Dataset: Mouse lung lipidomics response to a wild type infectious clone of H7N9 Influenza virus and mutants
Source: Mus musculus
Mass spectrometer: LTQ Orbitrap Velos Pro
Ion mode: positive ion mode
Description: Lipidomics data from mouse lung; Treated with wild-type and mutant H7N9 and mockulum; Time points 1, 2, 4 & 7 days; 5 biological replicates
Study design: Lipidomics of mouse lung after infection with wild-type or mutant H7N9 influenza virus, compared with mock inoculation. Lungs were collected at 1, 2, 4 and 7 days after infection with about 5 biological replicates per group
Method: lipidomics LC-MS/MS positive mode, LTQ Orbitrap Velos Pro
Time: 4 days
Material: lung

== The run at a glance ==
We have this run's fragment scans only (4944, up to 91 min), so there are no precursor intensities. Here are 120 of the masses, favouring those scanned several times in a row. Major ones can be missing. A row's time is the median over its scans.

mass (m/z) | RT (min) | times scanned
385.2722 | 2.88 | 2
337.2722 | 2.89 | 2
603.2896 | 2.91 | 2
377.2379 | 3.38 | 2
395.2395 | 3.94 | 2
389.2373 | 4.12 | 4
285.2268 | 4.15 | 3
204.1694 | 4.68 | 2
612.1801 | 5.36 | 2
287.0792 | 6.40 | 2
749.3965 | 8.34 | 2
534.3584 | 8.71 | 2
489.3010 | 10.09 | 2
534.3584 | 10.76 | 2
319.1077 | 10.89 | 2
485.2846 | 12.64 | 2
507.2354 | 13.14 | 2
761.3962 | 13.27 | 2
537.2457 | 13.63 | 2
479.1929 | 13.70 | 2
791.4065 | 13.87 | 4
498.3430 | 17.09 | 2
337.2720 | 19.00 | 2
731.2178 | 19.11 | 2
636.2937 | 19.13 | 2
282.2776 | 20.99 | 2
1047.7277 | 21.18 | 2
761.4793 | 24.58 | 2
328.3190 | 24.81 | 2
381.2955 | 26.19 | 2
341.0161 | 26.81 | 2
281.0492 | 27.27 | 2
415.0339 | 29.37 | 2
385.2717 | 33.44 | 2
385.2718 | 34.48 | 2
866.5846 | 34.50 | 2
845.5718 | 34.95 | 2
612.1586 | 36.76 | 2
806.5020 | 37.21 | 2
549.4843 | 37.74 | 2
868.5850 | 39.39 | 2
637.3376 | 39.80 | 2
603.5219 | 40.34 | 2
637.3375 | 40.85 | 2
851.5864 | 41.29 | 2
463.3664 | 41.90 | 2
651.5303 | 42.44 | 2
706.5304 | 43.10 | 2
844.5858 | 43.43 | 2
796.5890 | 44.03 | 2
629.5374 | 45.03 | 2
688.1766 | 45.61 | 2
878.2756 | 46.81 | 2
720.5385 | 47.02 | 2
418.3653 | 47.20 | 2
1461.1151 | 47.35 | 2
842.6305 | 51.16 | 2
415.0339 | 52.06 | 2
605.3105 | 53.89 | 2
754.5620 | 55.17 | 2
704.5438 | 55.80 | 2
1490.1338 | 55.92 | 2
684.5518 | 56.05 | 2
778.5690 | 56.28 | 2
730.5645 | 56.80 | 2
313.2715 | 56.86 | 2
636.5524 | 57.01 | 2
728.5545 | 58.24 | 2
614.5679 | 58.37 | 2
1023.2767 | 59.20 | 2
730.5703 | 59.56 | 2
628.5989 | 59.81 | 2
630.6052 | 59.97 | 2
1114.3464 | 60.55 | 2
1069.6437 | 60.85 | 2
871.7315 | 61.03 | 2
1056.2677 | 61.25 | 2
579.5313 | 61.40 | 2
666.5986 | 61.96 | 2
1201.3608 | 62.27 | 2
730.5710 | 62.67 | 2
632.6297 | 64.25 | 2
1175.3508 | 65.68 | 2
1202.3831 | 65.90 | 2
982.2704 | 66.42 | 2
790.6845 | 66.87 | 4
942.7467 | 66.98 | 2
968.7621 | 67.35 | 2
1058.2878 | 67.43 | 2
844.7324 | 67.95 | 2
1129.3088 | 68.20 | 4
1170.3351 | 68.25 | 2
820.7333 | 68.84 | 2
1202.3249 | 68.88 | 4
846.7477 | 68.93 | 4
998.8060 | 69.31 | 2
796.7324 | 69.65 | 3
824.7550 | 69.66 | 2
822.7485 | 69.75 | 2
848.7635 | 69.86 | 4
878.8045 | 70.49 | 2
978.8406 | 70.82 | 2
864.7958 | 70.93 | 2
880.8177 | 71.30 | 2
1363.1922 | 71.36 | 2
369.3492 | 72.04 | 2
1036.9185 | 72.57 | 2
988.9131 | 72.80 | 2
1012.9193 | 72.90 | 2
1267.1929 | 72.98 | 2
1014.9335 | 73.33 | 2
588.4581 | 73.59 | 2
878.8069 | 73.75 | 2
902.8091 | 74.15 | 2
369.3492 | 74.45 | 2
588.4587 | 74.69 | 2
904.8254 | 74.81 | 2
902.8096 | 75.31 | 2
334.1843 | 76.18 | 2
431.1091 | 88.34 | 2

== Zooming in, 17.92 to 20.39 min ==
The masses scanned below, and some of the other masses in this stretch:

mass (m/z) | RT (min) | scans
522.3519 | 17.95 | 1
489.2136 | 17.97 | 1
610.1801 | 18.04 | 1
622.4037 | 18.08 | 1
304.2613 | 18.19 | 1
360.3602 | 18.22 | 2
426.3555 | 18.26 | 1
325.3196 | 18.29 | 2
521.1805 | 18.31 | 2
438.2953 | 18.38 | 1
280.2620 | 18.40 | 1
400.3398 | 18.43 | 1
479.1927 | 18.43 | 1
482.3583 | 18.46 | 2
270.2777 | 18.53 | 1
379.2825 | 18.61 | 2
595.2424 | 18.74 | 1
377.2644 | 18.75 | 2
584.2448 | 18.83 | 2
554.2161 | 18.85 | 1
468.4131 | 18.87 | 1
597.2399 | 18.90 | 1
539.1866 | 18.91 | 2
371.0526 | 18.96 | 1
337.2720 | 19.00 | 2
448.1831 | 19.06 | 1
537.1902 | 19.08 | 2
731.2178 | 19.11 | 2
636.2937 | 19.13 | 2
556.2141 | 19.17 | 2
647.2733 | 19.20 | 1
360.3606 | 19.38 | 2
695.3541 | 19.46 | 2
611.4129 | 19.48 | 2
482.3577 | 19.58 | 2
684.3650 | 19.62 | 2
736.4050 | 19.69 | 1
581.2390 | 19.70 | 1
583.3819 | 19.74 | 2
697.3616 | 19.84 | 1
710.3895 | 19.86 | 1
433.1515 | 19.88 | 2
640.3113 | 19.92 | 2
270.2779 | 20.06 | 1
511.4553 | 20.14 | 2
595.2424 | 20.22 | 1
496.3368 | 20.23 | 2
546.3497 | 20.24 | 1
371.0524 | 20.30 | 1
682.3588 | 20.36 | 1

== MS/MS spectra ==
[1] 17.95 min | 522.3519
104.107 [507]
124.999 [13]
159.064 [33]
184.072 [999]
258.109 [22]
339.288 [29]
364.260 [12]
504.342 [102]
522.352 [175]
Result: Lipid: LPC 18:1 (C26H52NO7P, [M+H]+).
Peak assignments:
  m/z 522.352 precursor
  m/z 504.342 C26H51NO6P+ (loss of H2O)
  m/z 184.072 C5H15NO4P+
  m/z 104.107 C5H14NO+

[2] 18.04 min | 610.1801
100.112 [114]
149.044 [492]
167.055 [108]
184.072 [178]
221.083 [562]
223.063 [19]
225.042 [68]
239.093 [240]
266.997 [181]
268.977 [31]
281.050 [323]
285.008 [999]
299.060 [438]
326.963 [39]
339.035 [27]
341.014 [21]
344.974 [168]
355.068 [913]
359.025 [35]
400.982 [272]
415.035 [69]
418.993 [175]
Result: Low-mass fragments fit 149.044 C5H9O5+, 100.112 C6H14N+.

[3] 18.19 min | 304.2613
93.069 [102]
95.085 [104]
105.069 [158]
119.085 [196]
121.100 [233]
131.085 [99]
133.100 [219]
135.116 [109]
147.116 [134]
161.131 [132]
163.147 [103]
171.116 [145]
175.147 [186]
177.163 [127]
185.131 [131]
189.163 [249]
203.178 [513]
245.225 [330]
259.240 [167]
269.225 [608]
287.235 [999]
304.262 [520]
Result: The ion is C20H34NO+. Class: Fatty Acyls.
Peak assignments:
  m/z 304.262 precursor
  m/z 287.235 C20H31O+ (loss of NH3)
  m/z 269.225 C20H29+ (loss of H2O + NH3)
  m/z 259.240 C19H31+ (loss of CH3NO)
  m/z 245.225 C18H29+ (loss of C2H5NO)
  m/z 203.178 C15H23+ (loss of C5H11NO)
  m/z 189.163 C14H21+ (loss of C6H13NO)
  m/z 177.163 C13H21+ (loss of C7H13NO)
  m/z 175.147 C13H19+ (loss of C7H15NO)
  m/z 163.147 C12H19+ (loss of C8H15NO)
  m/z 161.131 C12H17+ (loss of C8H17NO)
  m/z 147.116 C11H15+ (loss of C9H19NO)
  m/z 135.116 C10H15+ (loss of C10H19NO)
  m/z 133.100 C10H13+ (loss of C10H21NO)
  m/z 131.085 C10H11+ (loss of C10H23NO)
  m/z 121.100 C9H13+ (loss of C11H21NO)
  m/z 119.085 C9H11+ (loss of C11H23NO)
  m/z 105.069 C8H9+ (loss of C12H25NO)
  m/z 95.085 C7H11+
  m/z 93.069 C7H9+

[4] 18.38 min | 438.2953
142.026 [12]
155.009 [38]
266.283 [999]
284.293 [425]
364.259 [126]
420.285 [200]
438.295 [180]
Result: [M+H]+ of LPE O-16:1, C21H44NO6P; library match, given at the level the spectrum supports. The chain is known only by its carbons and double bonds.
Peak assignments:
  m/z 438.295 precursor
  m/z 420.285 C21H43NO5P+ (loss of H2O)
  m/z 364.259 C18H39NO4P+ (loss of C3H6O2)
  m/z 284.293 C18H38NO+ (loss of C3H7O5P)
  m/z 266.283 C18H36N+ (loss of C3H9O6P)
  m/z 155.009 C3H8O5P+
  m/z 142.026 C2H9NO4P+

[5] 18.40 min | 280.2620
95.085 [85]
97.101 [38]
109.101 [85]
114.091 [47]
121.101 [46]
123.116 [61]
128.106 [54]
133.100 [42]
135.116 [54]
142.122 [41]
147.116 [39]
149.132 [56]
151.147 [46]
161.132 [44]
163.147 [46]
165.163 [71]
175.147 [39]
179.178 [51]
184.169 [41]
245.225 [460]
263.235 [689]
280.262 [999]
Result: The ion is C18H34NO+. Class: Fatty Acyls.
Peak assignments:
  m/z 280.262 precursor
  m/z 263.235 C18H31O+ (loss of NH3)
  m/z 245.225 C18H29+ (loss of H2O + NH3)
  m/z 184.169 C11H22NO+ (loss of C7H12)
  m/z 179.178 C13H23+ (loss of C5H11NO)
  m/z 165.163 C12H21+ (loss of C6H13NO)
  m/z 163.147 C12H19+ (loss of C6H15NO)
  m/z 151.147 C11H19+ (loss of C7H15NO)
  m/z 149.132 C11H17+ (loss of C7H17NO)
  m/z 147.116 C11H15+
  m/z 142.122 C8H16NO+ (loss of C10H18)
  m/z 135.116 C10H15+ (loss of C8H19NO)
  m/z 133.100 C10H13+
  m/z 128.106 C7H14NO+ (loss of C11H20)
  m/z 123.116 C9H15+ (loss of C9H19NO)
  m/z 121.101 C9H13+ (loss of C9H21NO)
  m/z 114.091 C6H12NO+ (loss of C12H22)
  m/z 109.101 C8H13+ (loss of C10H21NO)
  m/z 97.101 C7H13+ (loss of C11H21NO)
  m/z 95.085 C7H11+ (loss of C11H23NO)

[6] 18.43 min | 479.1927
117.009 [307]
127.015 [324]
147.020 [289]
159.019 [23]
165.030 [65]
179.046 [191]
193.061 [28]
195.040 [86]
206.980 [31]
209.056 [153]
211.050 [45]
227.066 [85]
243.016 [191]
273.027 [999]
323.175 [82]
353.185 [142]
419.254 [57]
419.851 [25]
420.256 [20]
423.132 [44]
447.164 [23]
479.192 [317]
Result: Likely formula C21H36O8P2 ([M+H]+, ion C21H37O8P2+).
Peak assignments:
  m/z 479.192 precursor
  m/z 423.132 C17H29O8P2+ (loss of C4H8)
  m/z 353.185 C19H30O4P+ (loss of C2H7O4P)
  m/z 323.175 C18H28O3P+ (loss of C3H9O5P)
  m/z 273.027 C7H15O7P2+
  m/z 243.016 C6H13O6P2+
  m/z 211.050 C10H12O3P+
  m/z 209.056 C7H14O5P+
  m/z 195.040 C6H12O5P+
  m/z 179.046 C6H12O4P+
  m/z 165.030 C5H10O4P+
  m/z 147.020 C5H8O3P+
  m/z 127.015 C2H8O4P+
Chance of each structure for C21H36O8P2 [M+H]+:
  COP(=O)(OC)OCC1(CO)COP(Oc2ccc(C(C)(C)C)cc2C(C)(C)C)OC1 (in silico) (0.13)
  none of these (0.87)

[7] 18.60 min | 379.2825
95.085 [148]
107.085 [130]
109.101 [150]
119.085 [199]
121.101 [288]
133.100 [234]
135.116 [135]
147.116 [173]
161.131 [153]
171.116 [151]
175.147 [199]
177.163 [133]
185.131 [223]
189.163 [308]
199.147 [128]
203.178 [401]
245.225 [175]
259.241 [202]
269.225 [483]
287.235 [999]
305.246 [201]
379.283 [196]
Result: Likely formula C23H38O4 ([M+H]+, ion C23H39O4+).
Peak assignments:
  m/z 379.283 precursor
  m/z 305.246 C20H33O2+ (loss of C3H6O2)
  m/z 287.235 C20H31O+ (loss of C3H8O3)
  m/z 269.225 C20H29+
  m/z 259.241 C19H31+ (loss of C4H8O4)
  m/z 245.225 C18H29+ (loss of C5H10O4)
  m/z 203.178 C15H23+ (loss of C8H16O4)
  m/z 199.147 C15H19+
  m/z 189.163 C14H21+ (loss of C9H18O4)
  m/z 185.131 C14H17+
  m/z 177.163 C13H21+
  m/z 175.147 C13H19+
  m/z 171.116 C13H15+
  m/z 161.131 C12H17+
  m/z 147.116 C11H15+
  m/z 135.116 C10H15+
  m/z 133.100 C10H13+
  m/z 121.101 C9H13+
  m/z 119.085 C9H11+
  m/z 109.101 C8H13+
  m/z 107.085 C8H11+
  m/z 95.085 C7H11+

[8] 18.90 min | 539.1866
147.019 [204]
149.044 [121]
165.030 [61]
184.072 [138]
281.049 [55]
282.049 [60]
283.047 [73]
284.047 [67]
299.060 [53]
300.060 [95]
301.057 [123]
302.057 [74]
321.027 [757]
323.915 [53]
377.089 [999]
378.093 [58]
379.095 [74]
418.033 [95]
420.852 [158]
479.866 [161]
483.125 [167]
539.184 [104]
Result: Neutral losses: C4H8 to 483.125. Low-mass fragments fit 149.044 C5H9O5+.

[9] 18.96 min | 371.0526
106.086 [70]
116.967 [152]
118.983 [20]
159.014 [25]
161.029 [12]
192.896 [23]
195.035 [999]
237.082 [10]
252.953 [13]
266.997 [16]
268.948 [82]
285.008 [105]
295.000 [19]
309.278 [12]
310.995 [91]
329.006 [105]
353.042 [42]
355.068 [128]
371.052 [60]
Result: Reads as metal adduct ion. This scan alone may not settle the call.

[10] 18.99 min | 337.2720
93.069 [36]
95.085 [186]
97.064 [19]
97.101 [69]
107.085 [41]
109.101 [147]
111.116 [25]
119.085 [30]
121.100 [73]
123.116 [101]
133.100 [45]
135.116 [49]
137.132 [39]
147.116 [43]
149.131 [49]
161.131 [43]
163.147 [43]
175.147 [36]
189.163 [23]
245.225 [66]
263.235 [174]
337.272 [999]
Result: Probably MG 18:2, C21H38O4, as [M+H-H2O]+.
Peak assignments:
  m/z 337.272 precursor
  m/z 263.235 C18H31O+ (loss of C3H6O2)
  m/z 245.225 C18H29+ (loss of C3H8O3)
  m/z 189.163 C14H21+ (loss of C7H16O3)
  m/z 175.147 C13H19+ (loss of C8H18O3)
  m/z 163.147 C12H19+ (loss of C9H18O3)
  m/z 161.131 C12H17+ (loss of C9H20O3)
  m/z 149.131 C11H17+ (loss of C10H20O3)
  m/z 147.116 C11H15+ (loss of C10H22O3)
  m/z 137.132 C10H17+
  m/z 135.116 C10H15+
  m/z 133.100 C10H13+
  m/z 123.116 C9H15+
  m/z 121.100 C9H13+
  m/z 119.085 C9H11+
  m/z 111.116 C8H15+
  m/z 109.101 C8H13+
  m/z 107.085 C8H11+
  m/z 97.101 C7H13+
  m/z 97.064 C6H9O+
  m/z 95.085 C7H11+
  m/z 93.069 C7H9+

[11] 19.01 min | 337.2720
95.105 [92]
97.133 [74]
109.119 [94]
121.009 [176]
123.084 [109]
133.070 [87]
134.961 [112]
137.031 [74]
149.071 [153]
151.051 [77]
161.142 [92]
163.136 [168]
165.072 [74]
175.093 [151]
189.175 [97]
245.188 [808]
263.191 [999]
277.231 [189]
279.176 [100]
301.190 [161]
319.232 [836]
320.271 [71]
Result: The ion is C21H37O3+. This scan alone may not settle the call. Much of the strong signal is not assigned to this ion.

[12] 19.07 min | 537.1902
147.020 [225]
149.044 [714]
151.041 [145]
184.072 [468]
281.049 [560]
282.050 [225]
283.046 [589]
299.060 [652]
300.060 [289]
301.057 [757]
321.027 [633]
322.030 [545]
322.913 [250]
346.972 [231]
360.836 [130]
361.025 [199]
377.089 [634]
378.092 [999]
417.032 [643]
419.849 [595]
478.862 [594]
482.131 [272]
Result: Low-mass fragments fit 149.044 C5H9O5+.

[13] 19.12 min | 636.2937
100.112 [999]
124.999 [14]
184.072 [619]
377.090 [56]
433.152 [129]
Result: Low-mass fragments fit 100.112 C6H14N+. Candidate ion formulas, none certain: C30H47NNaO12+, score 0.24.

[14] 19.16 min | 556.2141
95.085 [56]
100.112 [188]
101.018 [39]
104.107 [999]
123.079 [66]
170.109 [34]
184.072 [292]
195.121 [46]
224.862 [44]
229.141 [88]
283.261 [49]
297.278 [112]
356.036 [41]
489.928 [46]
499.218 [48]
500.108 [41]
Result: Low-mass fragments fit 104.107 C5H14NO+, 100.112 C6H14N+, 95.085 C7H11+. Commonly read as 104.107 (choline), though other structures fit.

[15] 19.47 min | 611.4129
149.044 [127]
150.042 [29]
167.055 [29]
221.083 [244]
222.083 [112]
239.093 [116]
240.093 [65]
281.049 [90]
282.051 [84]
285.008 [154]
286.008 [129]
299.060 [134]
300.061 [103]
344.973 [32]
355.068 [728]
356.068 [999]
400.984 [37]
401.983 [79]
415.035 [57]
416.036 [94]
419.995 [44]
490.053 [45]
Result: Reads as siloxane background ion.

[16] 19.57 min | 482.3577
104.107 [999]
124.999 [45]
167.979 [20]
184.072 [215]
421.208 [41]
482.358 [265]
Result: Probably LPC O-16:0, C24H52NO6P, as [M+H]+. This scan alone may not settle the call.
Peak assignments:
  m/z 482.358 precursor
  m/z 184.072 C5H15NO4P+
  m/z 124.999 C2H6O4P+
  m/z 104.107 C5H14NO+

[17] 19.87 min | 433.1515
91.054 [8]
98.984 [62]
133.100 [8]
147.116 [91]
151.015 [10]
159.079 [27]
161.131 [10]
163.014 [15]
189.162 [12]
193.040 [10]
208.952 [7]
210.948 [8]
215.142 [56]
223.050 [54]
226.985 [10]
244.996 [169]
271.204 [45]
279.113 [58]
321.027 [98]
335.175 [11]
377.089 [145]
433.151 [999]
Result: Neutral losses: C4H8 to 377.089. Low-mass fragments fit 161.131 C12H17+, 147.116 C11H15+.

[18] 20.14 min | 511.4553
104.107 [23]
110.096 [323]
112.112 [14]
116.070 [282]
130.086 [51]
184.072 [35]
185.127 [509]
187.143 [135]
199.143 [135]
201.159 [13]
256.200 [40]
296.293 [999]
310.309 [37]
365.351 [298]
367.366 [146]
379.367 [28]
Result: Candidate ion formulas, none certain: C29H59N4O3+, score 0.68. The first would be C29H58N4O3 as [M+H]+. If C29H59N4O3+: fragments: 367.366 C23H47N2O+, 365.351 C23H45N2O+, 296.293 C19H38NO+, 256.200 C13H26N3O2+, 199.143 C10H19N2O2+, 187.143 C9H19N2O2+, 185.127 C9H17N2O2+, 130.086 C6H12NO2+, 116.070 C5H10NO2+, 110.096 C7H12N+.

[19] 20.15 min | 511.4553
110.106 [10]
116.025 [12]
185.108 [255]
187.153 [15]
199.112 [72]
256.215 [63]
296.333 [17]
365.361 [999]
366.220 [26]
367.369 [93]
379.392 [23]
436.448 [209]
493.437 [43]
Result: Candidate ion formulas, none certain: C29H59N4O3+, score 0.17.

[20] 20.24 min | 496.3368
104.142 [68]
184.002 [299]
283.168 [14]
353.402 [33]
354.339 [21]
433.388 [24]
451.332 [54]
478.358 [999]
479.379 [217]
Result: Ion formula probably C24H51NO7P+. Much of the strong signal is not assigned to this ion.

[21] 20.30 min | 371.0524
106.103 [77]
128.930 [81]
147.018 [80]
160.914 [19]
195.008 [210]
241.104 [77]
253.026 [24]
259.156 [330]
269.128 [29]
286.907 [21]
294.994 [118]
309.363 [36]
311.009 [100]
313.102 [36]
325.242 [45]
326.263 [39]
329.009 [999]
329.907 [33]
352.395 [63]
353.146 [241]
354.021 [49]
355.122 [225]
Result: Reads as metal adduct ion. This scan alone may not settle the call.

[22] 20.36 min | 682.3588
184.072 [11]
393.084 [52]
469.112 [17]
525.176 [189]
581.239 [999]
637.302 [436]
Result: Neutral losses: C2H7N to 637.302. Candidate ion formulas, none certain: C35H56NO10S+, score 0.14.

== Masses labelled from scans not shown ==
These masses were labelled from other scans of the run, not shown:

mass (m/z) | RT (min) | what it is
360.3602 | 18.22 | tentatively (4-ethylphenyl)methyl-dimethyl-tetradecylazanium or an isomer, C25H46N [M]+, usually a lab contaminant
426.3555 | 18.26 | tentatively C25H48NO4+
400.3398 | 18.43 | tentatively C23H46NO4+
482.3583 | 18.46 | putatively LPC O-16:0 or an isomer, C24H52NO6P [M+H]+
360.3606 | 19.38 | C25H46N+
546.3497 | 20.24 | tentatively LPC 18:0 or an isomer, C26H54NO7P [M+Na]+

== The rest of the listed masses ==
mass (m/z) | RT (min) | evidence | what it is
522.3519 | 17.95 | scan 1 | LPC 18:1, C26H52NO7P [M+H]+
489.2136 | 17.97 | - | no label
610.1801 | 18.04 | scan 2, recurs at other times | no label (perhaps background, or a peak's tail)
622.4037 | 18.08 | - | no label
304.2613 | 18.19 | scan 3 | C20H34NO+
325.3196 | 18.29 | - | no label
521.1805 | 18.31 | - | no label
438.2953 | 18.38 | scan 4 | putatively LPE O-16:1, C21H44NO6P [M+H]+
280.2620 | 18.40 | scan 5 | C18H34NO+
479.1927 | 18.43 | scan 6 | probably C21H36O8P2 [M+H]+
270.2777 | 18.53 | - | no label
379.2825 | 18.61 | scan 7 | probably C23H38O4 [M+H]+
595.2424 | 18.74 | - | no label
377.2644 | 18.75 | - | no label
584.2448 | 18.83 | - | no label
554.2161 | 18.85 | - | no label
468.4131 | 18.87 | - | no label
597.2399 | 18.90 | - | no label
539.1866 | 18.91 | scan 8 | no label
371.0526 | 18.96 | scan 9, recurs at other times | probably a metal adduct ion (perhaps background, or a peak's tail)
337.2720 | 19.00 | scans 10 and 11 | likely MG 18:2, C21H38O4 [M+H-H2O]+
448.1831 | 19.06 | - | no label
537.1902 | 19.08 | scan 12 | no label
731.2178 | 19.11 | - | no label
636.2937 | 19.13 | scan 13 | no label
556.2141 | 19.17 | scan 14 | no label
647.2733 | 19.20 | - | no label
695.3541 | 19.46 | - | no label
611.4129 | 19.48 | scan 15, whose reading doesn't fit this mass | no label
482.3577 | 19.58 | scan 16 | likely LPC O-16:0, C24H52NO6P [M+H]+
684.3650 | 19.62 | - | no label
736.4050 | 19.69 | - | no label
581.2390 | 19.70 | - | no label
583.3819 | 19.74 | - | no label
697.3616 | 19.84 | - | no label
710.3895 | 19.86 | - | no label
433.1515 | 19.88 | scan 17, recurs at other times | no label (perhaps background, or a peak's tail)
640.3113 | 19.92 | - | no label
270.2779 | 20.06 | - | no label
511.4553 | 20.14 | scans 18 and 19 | no label
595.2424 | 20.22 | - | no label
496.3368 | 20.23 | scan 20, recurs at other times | tentatively C24H51NO7P+ (the spectrum may be mixed) (perhaps background, or a peak's tail)
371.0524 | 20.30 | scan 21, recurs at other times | probably a metal adduct ion (perhaps background, or a peak's tail)
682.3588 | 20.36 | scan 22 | no label